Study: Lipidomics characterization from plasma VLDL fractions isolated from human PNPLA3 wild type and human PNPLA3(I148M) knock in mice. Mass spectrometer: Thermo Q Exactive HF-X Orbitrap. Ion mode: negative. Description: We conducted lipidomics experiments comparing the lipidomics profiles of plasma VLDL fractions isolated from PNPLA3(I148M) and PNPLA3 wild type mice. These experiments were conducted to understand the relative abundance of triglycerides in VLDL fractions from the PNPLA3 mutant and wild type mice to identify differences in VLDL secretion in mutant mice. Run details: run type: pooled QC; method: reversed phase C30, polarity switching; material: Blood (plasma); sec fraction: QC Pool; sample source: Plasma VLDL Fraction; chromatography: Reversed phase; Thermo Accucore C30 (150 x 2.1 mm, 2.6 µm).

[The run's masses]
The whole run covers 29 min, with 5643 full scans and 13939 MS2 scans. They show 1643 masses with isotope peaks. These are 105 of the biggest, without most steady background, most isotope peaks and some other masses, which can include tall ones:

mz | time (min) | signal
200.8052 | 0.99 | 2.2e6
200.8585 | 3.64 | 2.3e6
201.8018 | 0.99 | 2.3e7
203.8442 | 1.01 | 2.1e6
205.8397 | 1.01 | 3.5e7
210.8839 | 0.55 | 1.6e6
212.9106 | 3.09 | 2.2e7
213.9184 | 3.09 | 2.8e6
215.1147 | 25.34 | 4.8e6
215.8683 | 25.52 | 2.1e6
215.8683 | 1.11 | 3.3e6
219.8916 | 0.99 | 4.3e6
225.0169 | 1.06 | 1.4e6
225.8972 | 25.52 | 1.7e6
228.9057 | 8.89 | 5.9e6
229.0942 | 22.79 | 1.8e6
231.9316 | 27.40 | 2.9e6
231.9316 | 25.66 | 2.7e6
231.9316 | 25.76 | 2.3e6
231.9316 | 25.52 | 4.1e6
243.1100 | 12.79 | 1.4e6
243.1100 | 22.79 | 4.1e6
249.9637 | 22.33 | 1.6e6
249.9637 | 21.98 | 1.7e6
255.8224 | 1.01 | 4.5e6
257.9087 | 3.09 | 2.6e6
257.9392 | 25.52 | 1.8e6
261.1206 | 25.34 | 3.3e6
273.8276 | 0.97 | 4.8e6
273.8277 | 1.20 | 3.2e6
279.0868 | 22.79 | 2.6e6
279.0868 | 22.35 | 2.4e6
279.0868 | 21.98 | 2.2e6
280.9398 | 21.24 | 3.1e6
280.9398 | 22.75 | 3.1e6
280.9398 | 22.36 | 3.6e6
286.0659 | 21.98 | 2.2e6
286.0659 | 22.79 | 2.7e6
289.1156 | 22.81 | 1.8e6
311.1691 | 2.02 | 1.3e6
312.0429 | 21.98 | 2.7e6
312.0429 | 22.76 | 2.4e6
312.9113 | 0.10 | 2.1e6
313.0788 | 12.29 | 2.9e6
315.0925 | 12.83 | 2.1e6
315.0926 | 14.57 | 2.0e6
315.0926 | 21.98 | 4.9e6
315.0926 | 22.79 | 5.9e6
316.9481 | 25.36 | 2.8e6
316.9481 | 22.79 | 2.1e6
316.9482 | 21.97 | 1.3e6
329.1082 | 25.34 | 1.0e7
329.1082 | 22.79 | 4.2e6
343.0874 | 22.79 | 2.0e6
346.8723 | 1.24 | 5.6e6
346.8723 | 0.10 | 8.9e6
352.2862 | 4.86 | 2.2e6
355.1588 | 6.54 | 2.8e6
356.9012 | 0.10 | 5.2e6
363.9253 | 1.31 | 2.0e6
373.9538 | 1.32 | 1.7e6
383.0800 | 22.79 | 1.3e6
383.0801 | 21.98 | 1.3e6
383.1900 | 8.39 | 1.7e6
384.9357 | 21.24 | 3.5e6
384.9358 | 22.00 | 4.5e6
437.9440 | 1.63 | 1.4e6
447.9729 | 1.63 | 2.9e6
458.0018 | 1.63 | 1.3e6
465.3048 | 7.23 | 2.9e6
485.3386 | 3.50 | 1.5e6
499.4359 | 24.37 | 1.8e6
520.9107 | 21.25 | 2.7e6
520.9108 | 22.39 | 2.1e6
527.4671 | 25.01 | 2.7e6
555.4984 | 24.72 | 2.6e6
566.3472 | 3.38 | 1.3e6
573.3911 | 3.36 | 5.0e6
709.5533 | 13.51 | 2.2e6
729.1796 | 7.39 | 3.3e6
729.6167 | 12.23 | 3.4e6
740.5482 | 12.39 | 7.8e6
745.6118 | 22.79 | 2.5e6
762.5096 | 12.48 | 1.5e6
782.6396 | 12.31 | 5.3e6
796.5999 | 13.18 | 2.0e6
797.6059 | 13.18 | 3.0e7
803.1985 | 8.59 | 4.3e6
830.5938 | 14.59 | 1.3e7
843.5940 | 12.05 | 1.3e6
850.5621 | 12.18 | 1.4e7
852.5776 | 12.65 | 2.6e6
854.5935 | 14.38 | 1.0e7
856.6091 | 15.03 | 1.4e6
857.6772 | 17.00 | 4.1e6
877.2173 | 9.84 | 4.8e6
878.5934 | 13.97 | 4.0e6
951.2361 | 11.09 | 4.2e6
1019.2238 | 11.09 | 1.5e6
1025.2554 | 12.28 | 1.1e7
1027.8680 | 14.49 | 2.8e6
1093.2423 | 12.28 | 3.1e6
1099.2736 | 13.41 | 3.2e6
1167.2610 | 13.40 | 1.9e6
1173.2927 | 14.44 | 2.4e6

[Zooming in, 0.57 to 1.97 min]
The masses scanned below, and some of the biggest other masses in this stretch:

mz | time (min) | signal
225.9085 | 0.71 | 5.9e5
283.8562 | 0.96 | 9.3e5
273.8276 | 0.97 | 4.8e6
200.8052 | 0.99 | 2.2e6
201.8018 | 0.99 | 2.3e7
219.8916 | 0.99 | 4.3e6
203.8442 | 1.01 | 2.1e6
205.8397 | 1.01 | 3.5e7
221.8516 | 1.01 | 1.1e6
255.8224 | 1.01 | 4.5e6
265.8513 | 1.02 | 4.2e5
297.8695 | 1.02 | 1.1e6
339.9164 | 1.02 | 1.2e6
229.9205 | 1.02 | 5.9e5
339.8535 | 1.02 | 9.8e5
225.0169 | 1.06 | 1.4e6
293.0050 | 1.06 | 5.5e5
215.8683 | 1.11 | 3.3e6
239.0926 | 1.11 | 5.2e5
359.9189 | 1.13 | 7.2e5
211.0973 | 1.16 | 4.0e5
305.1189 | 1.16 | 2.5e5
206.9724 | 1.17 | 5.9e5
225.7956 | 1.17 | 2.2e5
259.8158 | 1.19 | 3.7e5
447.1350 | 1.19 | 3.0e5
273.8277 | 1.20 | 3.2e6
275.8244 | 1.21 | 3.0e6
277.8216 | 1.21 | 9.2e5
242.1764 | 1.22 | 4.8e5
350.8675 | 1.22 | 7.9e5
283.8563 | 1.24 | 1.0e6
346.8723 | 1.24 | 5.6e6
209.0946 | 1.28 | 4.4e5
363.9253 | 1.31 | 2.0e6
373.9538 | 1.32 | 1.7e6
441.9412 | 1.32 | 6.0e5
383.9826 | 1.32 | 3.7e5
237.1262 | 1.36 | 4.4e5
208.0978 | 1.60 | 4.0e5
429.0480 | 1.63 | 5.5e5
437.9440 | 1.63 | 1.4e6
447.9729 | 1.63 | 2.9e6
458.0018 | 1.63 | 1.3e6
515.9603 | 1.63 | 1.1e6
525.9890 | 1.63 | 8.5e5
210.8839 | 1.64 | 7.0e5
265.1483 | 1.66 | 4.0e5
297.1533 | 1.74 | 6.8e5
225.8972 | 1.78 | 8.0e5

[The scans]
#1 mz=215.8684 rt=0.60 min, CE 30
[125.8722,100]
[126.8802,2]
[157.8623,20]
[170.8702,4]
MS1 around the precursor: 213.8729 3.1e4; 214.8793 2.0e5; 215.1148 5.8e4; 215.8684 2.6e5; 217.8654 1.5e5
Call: Reads as inorganic or metal-containing ion. Confidence 0.80.

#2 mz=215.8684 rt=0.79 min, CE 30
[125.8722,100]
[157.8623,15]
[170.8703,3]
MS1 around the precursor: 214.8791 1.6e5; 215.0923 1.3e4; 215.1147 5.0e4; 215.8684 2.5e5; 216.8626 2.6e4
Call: Reads as inorganic or metal-containing ion. A better scan would help confirm this. Confidence 0.78.

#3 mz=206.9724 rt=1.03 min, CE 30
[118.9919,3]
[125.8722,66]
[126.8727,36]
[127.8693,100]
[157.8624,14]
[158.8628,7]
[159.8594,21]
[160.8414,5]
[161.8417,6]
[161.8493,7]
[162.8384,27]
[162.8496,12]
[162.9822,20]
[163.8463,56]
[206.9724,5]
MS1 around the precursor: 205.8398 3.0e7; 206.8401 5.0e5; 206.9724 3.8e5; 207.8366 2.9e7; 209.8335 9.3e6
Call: Reads as inorganic or metal-containing ion. Confidence 0.80. The spectrum may be mixed.

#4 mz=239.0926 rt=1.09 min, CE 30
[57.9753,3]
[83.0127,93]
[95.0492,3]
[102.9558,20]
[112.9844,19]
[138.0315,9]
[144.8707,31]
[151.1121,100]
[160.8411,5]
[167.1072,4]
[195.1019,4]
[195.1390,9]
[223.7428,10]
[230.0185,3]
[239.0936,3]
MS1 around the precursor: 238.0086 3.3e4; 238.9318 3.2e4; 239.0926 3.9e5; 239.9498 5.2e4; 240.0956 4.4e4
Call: Ion formula probably C12H15O5-. The call may need more than this one scan.

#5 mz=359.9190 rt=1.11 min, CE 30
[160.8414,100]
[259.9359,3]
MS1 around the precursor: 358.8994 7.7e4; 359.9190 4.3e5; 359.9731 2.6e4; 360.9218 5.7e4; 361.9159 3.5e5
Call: Reads as inorganic or metal-containing ion. Confidence 0.65.

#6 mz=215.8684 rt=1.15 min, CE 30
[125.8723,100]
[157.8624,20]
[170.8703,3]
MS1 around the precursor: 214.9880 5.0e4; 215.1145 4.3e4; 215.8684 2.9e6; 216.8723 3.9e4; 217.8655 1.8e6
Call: Reads as inorganic or metal-containing ion. Confidence 0.80.

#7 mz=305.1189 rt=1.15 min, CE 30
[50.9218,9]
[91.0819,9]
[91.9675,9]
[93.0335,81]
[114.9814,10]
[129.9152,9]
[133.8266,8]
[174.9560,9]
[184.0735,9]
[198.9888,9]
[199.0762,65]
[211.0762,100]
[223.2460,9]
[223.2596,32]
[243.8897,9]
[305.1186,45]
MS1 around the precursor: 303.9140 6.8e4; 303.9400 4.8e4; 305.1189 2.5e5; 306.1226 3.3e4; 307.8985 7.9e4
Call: Ion formula C20H17O3-; adduct and structure open. A better scan would help confirm this. Confidence 0.93.
Fragment ions:
  93.0335 C6H5O-
  199.0762 C13H11O2-
  211.0762 C14H11O2-
  305.1186 C20H17O3- precursor

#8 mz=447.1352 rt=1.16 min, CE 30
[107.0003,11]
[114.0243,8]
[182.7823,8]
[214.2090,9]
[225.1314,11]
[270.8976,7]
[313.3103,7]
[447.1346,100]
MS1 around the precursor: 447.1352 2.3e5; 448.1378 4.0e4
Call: Ion formula probably C27H24ClO4-. This ion alone may not settle the call.

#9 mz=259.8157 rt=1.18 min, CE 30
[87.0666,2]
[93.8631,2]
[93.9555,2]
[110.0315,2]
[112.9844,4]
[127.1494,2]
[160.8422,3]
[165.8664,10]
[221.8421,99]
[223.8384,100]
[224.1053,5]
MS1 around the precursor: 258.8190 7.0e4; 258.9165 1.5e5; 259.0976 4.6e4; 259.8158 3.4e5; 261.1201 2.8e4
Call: Reads as inorganic or metal-containing ion. Confidence 0.80.

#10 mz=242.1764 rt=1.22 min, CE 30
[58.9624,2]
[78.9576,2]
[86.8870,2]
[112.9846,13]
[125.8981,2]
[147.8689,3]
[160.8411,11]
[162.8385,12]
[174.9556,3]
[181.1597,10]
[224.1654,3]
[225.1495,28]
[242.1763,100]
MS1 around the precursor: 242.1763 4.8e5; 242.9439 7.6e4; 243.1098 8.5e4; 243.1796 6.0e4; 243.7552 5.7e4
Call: Ion formula probably C13H24NO3-.

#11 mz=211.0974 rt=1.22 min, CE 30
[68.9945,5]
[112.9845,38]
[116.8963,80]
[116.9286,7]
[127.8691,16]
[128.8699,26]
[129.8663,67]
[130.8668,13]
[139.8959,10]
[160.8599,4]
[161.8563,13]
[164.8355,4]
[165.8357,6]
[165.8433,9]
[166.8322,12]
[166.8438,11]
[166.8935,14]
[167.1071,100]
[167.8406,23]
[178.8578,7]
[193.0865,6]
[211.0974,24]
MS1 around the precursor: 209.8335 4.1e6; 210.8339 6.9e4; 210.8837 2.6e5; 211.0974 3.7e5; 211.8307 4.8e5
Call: Ion C11H15O4-, likely [M-H]- of C11H16O4; structure open. Some main peaks are unassigned, so the spectrum may be mixed.

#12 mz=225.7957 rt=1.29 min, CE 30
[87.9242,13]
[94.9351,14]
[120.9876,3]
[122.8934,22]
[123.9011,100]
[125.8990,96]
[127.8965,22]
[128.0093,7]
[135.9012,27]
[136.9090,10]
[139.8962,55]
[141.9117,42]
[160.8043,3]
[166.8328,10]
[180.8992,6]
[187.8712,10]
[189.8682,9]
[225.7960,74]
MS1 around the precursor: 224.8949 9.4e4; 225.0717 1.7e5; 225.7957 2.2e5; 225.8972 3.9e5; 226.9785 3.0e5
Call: Reads as inorganic or metal-containing ion. Confidence 0.80. The spectrum may be mixed.

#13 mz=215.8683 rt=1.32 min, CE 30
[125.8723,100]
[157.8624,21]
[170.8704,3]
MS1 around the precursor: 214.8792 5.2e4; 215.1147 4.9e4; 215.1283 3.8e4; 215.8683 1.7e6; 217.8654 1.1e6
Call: Reads as inorganic or metal-containing ion. Confidence 0.80.

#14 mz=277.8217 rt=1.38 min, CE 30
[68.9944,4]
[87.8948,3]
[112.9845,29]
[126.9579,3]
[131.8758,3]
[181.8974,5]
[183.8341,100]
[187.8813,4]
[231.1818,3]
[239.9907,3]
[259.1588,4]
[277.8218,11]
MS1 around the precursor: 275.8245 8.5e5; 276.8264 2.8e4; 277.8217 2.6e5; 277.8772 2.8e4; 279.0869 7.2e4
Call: Reads as inorganic or metal-containing ion. Confidence 0.80.

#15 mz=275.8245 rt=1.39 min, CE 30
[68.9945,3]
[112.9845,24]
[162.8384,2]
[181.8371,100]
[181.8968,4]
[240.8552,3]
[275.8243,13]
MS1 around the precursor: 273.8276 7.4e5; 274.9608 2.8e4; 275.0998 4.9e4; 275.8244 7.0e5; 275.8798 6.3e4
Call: Reads as inorganic or metal-containing ion. A better scan would help confirm this. Confidence 0.78.

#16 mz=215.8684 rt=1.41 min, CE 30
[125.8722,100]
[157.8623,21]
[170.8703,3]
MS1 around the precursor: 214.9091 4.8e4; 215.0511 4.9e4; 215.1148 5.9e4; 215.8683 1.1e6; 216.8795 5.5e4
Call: Reads as inorganic or metal-containing ion. Confidence 0.80.

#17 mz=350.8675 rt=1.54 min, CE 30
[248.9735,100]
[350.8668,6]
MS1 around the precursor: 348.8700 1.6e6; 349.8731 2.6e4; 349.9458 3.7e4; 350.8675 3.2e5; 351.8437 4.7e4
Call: Reads as inorganic or metal-containing ion. Confidence 0.65.

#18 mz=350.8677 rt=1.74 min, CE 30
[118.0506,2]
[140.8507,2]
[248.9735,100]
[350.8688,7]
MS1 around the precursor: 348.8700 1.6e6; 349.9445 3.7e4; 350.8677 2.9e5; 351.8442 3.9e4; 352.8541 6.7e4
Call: Reads as inorganic or metal-containing ion. Confidence 0.65.

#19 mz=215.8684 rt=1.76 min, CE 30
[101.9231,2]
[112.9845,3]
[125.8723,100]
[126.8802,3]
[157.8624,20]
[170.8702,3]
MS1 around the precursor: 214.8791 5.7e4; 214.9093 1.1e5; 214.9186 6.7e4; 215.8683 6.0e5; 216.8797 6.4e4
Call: Reads as inorganic or metal-containing ion. Confidence 0.80.

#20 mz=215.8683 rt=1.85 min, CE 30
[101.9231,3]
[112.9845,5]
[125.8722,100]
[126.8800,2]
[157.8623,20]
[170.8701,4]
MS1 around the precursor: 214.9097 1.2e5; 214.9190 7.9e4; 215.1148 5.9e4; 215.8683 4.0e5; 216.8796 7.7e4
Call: Reads as inorganic or metal-containing ion. Confidence 0.80.

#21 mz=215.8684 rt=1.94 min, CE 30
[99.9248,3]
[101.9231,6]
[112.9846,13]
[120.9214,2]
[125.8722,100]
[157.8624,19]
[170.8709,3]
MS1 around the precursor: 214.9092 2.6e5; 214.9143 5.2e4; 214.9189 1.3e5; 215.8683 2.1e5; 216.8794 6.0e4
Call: Reads as inorganic or metal-containing ion. Confidence 0.80.

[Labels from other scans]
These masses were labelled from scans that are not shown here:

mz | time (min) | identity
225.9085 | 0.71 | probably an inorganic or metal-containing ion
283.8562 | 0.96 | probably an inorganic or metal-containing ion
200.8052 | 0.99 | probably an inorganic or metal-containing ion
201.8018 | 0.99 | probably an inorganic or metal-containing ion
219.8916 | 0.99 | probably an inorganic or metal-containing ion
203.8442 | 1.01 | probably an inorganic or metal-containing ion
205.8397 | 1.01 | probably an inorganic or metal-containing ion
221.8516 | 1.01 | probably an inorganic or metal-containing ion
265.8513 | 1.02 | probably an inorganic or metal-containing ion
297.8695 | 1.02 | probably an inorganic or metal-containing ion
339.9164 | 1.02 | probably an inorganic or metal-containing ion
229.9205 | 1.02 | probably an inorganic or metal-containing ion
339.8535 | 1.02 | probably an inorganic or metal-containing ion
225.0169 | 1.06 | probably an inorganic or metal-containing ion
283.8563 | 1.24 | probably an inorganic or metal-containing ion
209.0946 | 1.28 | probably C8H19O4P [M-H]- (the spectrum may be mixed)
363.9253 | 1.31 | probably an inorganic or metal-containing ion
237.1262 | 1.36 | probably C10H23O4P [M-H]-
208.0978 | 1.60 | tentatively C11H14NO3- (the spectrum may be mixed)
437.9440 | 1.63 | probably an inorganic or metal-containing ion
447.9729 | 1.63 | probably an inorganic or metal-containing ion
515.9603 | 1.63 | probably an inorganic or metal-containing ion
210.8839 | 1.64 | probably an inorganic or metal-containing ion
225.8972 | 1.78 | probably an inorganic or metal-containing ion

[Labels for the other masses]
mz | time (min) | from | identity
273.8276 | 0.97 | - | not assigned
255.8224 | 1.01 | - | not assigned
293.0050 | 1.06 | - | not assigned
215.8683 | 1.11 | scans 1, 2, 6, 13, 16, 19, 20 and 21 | probably an inorganic or metal-containing ion
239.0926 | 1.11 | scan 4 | tentatively C12H15O5-
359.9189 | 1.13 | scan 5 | probably an inorganic or metal-containing ion
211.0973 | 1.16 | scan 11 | probably C11H16O4 [M-H]- (the spectrum may be mixed)
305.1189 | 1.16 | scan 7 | probably C20H17O3-
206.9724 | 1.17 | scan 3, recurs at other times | probably an inorganic or metal-containing ion (perhaps background, or a peak's tail)
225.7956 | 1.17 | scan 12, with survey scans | probably an isotope peak of 223.7981
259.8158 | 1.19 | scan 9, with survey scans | probably an isotope peak of 257.8193
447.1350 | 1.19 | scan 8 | tentatively C27H24ClO4-
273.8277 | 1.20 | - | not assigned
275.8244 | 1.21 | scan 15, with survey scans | probably an isotope peak of 273.8277
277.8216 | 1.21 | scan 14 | probably an inorganic or metal-containing ion
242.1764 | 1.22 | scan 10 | tentatively C13H24NO3-
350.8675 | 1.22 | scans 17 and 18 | probably an inorganic or metal-containing ion
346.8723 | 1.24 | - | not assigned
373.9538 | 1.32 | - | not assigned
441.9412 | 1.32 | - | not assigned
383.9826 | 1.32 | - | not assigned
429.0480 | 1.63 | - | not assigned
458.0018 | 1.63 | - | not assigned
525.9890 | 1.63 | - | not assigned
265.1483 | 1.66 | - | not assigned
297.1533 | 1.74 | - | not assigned